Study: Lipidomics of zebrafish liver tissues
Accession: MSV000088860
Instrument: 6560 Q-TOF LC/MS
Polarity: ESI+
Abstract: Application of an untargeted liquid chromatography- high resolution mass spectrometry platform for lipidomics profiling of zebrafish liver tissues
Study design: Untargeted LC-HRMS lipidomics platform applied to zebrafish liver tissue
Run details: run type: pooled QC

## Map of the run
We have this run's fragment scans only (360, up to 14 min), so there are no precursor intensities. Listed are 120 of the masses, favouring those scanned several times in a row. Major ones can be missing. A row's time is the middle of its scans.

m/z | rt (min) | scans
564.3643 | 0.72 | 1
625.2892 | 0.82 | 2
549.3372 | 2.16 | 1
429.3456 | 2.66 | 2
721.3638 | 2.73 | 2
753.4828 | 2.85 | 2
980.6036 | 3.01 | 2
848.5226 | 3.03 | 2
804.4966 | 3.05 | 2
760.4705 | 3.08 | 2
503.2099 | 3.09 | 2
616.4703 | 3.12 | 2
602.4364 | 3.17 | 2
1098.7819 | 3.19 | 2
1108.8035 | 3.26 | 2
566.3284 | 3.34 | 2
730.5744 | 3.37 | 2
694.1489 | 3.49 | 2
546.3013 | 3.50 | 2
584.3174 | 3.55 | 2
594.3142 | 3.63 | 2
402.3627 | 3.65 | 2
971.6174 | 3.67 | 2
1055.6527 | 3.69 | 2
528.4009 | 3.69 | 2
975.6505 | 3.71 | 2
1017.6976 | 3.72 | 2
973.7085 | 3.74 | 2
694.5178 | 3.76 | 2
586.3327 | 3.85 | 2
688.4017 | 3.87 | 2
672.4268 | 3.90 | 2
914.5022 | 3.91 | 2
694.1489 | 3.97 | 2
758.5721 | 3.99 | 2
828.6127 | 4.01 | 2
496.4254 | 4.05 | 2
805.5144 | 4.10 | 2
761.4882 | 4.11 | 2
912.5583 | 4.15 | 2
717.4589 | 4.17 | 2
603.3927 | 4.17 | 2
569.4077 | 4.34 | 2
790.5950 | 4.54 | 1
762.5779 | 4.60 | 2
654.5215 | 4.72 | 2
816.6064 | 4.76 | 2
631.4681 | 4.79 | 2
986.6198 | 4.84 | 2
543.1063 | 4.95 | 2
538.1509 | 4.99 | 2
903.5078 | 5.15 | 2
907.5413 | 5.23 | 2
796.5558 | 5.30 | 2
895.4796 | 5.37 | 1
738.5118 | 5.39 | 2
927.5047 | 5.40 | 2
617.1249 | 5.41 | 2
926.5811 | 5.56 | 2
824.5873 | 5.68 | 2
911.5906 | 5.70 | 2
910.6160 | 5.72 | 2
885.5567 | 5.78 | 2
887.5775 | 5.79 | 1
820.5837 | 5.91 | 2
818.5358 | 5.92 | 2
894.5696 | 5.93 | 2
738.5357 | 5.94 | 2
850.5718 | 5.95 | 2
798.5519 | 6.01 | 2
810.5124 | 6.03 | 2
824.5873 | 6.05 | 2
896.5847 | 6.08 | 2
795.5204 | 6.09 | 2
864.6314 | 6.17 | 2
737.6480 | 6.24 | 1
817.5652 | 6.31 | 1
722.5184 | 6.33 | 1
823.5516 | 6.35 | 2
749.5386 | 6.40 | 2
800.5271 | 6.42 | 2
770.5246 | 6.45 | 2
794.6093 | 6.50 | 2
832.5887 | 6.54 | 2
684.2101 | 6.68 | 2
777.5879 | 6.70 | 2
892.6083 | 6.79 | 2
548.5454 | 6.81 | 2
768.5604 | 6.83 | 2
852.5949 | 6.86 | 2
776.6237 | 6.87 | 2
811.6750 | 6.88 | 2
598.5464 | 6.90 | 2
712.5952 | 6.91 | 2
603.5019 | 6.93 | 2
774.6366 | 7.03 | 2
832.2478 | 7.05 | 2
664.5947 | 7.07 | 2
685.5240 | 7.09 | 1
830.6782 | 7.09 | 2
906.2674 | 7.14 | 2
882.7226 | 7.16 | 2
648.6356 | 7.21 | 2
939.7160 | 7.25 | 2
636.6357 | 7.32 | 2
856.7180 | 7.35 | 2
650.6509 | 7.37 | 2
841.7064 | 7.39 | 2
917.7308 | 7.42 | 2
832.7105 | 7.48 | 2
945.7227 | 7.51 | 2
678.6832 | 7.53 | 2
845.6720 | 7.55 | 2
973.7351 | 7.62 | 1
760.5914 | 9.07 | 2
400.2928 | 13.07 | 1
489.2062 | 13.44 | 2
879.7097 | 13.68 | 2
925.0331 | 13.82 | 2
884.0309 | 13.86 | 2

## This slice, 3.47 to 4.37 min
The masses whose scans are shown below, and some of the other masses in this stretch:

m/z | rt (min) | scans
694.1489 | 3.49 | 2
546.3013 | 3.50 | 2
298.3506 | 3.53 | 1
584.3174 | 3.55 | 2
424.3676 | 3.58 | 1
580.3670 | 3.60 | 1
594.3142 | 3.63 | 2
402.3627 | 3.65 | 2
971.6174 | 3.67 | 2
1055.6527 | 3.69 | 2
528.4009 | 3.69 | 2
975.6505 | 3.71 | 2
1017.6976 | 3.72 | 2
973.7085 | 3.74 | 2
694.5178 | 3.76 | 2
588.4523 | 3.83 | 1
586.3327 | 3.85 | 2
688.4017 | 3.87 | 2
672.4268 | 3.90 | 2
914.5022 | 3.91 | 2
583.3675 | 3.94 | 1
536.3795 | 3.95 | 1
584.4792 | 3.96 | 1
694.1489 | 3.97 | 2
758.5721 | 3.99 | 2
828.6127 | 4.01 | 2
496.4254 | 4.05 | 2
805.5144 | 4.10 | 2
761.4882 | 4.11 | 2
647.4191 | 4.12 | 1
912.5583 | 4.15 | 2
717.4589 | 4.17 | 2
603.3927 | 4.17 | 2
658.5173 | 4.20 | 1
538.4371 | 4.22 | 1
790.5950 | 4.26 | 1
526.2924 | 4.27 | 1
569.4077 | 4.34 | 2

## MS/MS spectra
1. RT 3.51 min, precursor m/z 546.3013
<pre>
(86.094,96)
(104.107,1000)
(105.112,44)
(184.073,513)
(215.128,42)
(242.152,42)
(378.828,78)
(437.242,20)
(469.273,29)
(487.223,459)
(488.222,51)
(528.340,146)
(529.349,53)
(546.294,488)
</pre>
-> Neutral losses: C3H9N to 487.223. Fragments with one fitting formula: 104.107 C5H14NO+. Candidate ion formulas, none certain: C30H45NO6P+ 0.24.

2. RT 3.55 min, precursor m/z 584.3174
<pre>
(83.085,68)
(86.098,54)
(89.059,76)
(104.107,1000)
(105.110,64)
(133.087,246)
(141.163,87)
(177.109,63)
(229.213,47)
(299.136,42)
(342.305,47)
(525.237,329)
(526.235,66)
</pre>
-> Neutral losses: C3H9N to 525.237. Fragments with one fitting formula: 141.163 C10H21+, 133.087 C6H13O3+, 104.107 C5H14NO+, 89.059 C4H9O2+, 83.085 C6H11+.

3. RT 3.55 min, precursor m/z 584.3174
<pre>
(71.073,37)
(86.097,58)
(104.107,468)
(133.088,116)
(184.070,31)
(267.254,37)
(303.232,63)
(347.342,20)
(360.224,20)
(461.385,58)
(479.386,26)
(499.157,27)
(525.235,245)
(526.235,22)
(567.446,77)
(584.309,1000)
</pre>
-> Fragments with one fitting formula: 104.107 C5H14NO+, 86.097 C5H12N+.

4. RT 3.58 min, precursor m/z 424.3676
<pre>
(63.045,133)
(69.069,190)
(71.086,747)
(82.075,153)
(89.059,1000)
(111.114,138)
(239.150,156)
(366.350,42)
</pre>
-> Best ion formula, uncertain: C22H50NO6+. This spectrum alone may not be enough to confirm it. (p = 0.55).
Possible structures for C22H46O6 [M+NH4]+ (probability): Laureth-5, CCCCCCCCCCCCOCCOCCOCCOCCOCCO (0.11); CCCCCCCCCCC(C)OCCOCCOCCOCCOCCO (0.09); CCCCCCCCCC(CC)OCCOCCOCCOCCOCCO (0.05); none of these (0.75)

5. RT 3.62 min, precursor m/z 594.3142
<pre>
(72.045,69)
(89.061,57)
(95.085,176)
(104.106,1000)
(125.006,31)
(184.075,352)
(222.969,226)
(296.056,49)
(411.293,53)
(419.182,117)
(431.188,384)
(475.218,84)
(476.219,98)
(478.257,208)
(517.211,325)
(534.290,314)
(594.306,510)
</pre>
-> Neutral losses: C2H4O2 to 534.290. Fragments with one fitting formula: 104.106 C5H14NO+, 95.085 C7H11+, 72.045 C3H6NO+.

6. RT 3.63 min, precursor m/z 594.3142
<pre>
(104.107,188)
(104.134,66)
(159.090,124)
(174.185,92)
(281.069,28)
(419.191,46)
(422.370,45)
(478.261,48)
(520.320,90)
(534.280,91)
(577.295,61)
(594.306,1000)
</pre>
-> Fragments with one fitting formula: 174.185 C10H24NO+, 104.107 C5H14NO+.

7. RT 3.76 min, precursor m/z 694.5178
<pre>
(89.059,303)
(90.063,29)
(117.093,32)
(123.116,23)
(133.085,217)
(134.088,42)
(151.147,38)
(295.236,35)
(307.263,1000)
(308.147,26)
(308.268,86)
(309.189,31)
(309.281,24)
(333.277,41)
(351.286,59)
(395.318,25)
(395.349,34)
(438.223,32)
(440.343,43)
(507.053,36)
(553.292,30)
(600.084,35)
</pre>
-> Likely formula C36H68O11 ([M+NH4]+, ion C36H72NO11+). (p = 0.82). Class: Fatty Acyls.
Possible structures for C36H68O11 [M+NH4]+ (probability): CCCCCC=CCC=CCCCCCCCC(=O)OCCOCCOCCOCCOCCOCCOCCOCCOCCO (in silico) (0.20); none of these (0.80)

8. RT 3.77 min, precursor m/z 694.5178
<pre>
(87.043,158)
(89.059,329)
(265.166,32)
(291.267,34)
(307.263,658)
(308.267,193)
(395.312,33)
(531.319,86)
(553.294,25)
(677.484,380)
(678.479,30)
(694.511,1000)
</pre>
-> Neutral losses: NH3 to 677.484. Likely formula C36H68O11 ([M+NH4]+, ion C36H72NO11+). A better scan would help confirm this. (p = 0.79).
Possible structures for C36H68O11 [M+NH4]+ (probability): CCCCCC=CCC=CCCCCCCCC(=O)OCCOCCOCCOCCOCCOCCOCCOCCOCCO (in silico) (0.14); none of these (0.86)

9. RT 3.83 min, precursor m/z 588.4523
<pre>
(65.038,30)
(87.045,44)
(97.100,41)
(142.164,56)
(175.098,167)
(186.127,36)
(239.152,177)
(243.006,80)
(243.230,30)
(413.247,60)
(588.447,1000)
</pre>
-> Fragments with one fitting formula: 97.100 C7H13+, 87.045 C4H7O2+, 65.038 C5H5+.

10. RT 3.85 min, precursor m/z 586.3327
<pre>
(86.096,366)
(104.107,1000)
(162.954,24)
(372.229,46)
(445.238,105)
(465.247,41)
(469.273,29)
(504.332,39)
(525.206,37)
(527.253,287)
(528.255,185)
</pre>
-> Neutral losses: C3H9N to 527.253. Fragments with one fitting formula: 104.107 C5H14NO+, 86.096 C5H12N+.

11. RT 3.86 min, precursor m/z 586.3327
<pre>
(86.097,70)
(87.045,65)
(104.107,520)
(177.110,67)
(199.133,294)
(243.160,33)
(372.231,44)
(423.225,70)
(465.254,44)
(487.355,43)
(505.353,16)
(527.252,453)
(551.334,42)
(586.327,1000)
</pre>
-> Neutral losses: C3H9N to 527.252. Fragments with one fitting formula: 104.107 C5H14NO+, 87.045 C4H7O2+, 86.097 C5H12N+.

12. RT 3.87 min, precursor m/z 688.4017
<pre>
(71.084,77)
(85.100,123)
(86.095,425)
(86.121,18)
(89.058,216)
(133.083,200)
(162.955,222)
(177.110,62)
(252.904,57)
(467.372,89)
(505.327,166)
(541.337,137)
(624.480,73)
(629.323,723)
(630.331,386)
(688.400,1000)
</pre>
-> Neutral losses: C3H9N to 629.323. Fragments with one fitting formula: 71.084 C5H11+.

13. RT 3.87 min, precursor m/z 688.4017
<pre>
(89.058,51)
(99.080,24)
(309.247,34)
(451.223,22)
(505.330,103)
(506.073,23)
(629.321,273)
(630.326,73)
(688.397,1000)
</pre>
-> Neutral losses: C3H9N to 629.321. Fragments: 629.321 C33H51NaO8P+, 99.080 C6H11O+. Best ion formula, uncertain: C36H60NNaO8P+. (p = 0.68) Class: Glycerophospholipids.

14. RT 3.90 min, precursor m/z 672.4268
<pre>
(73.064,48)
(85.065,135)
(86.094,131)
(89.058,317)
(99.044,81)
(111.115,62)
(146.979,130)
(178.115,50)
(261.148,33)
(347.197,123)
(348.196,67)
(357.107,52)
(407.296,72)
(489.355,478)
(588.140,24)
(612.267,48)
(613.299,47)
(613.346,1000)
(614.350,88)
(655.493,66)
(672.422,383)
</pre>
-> Neutral losses: C3H9N to 613.346. Assigned ions: 613.346 C30H55NaO9P+, 348.196 C23H26NO2+, 99.044 C5H7O2+, 85.065 C5H9O+. Likely the lipid PC 25:1;O (C33H64NO9P, [M+Na]+). (p = 0.80)

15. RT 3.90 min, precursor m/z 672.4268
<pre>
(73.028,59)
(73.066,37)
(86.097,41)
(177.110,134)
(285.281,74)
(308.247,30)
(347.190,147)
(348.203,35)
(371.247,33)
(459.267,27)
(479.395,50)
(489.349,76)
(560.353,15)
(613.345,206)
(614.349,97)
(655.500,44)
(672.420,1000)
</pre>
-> Neutral losses: C3H9N to 613.345. Fragments: 613.345 C30H55NaO9P+, 86.097 C5H12N+, 73.028 C3H5O2+. Likely the lipid PC 25:1;O (C33H64NO9P, [M+Na]+). (p = 0.76)

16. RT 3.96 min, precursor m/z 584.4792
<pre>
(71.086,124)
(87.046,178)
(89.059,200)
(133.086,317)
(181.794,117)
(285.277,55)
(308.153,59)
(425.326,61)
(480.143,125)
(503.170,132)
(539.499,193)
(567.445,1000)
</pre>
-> Neutral losses: NH3 to 567.445. Best ion formula, uncertain: C30H66NO9+. This spectrum alone may not be enough to confirm it. (p = 0.54).
Possible structures for C30H62O9 [M+NH4]+ (probability): CCCCCCCCCCCCCCOCCOCCOCCOCCOCCOCCOCCOCCO (0.19); none of these (0.81)

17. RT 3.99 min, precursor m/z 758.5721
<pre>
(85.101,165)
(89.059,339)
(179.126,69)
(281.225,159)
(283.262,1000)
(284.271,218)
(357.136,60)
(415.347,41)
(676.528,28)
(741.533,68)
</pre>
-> Fragments with one fitting formula: 89.059 C4H9O2+, 85.101 C6H13+. Candidate ion formulas, none certain: C42H81NO8P+ 0.18.

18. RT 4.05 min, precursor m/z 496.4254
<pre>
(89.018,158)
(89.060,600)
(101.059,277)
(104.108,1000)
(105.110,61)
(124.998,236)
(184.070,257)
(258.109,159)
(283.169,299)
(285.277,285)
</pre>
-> Best ion formula, uncertain: C26H58NO7+. This spectrum alone may not be enough to confirm it. (p = 0.69)

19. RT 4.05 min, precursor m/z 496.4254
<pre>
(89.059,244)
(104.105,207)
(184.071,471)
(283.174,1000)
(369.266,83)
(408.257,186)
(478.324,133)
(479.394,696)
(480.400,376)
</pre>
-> Neutral losses: NH3 to 479.394. Fragments with one fitting formula: 89.059 C4H9O2+.

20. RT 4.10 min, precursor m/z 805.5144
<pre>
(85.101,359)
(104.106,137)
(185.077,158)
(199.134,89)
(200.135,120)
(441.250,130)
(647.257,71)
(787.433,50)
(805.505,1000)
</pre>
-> Fragments with one fitting formula: 104.106 C5H14NO+, 85.101 C6H13+.

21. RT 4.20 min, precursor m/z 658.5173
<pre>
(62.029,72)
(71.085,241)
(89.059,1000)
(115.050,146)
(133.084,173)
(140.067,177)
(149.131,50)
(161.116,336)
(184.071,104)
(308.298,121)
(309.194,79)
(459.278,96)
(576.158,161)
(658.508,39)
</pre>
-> Assigned product ions: 161.116 C8H17O3+, 89.059 C4H9O2+. Likely formula C33H68O11 ([M+NH4]+, ion C33H72NO11+). (p = 0.97). Class: Organooxygen compounds.
Possible structures for C33H68O11 [M+NH4]+ (probability): C13-Alcohol-10-ethoxylate, CCCCCCCCCCCCCOCCOCCOCCOCCOCCOCCOCCOCCOCCOCCO (0.44); CCCCCCCCOCCOCCOCCOCCOCCOCCOCCOCCOCCOCCOCCCCC (0.09); CCCCCCCCCCCCOCCOCCCOCCOCCOCCOCCOCCOCCOCCOCCO (0.05); none of these (0.42)

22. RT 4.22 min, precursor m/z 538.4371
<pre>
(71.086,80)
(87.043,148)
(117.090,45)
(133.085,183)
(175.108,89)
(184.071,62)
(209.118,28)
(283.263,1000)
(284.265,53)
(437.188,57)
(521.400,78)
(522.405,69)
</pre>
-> Fragments with one fitting formula: 87.043 C4H7O2+, 71.086 C5H11+.

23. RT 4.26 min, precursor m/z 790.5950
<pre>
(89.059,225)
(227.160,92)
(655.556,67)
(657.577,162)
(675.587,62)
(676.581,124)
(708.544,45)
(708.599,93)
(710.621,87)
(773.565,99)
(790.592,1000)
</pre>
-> Neutral losses: HPO3 to 710.621. Fragments with one fitting formula: 89.059 C4H9O2+.

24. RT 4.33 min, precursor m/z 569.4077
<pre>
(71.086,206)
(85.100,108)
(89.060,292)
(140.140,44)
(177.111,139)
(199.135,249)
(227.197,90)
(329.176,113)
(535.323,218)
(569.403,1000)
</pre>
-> Fragments with one fitting formula: 89.060 C4H9O2+, 85.100 C6H13+, 71.086 C5H11+.

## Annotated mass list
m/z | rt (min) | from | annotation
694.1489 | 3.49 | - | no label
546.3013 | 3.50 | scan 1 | no label
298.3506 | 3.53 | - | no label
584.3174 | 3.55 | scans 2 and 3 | no label
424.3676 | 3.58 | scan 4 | tentatively C22H50NO6+
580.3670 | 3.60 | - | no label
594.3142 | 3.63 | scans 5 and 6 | no label
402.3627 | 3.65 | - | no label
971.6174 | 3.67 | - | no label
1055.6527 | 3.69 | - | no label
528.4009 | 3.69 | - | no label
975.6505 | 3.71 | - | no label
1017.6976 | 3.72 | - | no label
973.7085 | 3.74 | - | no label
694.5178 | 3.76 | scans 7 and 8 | probably C36H68O11 [M+NH4]+
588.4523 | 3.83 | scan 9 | no label
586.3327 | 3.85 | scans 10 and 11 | no label
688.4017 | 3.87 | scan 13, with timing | tentatively C36H60NNaO8P+, though it may just be [M+K]+ of the molecule that gives 672.4268 (likely PC 25:1;O)
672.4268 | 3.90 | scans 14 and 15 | likely PC 25:1;O, C33H64NO9P [M+Na]+
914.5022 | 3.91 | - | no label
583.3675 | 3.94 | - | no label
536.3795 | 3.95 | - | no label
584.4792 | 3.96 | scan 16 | tentatively C30H66NO9+
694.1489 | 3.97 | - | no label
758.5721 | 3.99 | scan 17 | no label
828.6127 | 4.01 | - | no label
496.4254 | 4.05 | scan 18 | tentatively C26H58NO7+
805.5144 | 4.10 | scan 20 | no label
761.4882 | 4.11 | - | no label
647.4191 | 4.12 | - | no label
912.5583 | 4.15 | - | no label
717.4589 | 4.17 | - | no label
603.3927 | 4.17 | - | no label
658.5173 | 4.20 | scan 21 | probably C33H68O11 [M+NH4]+
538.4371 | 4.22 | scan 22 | no label
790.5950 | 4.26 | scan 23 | no label
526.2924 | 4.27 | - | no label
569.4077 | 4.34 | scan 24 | no label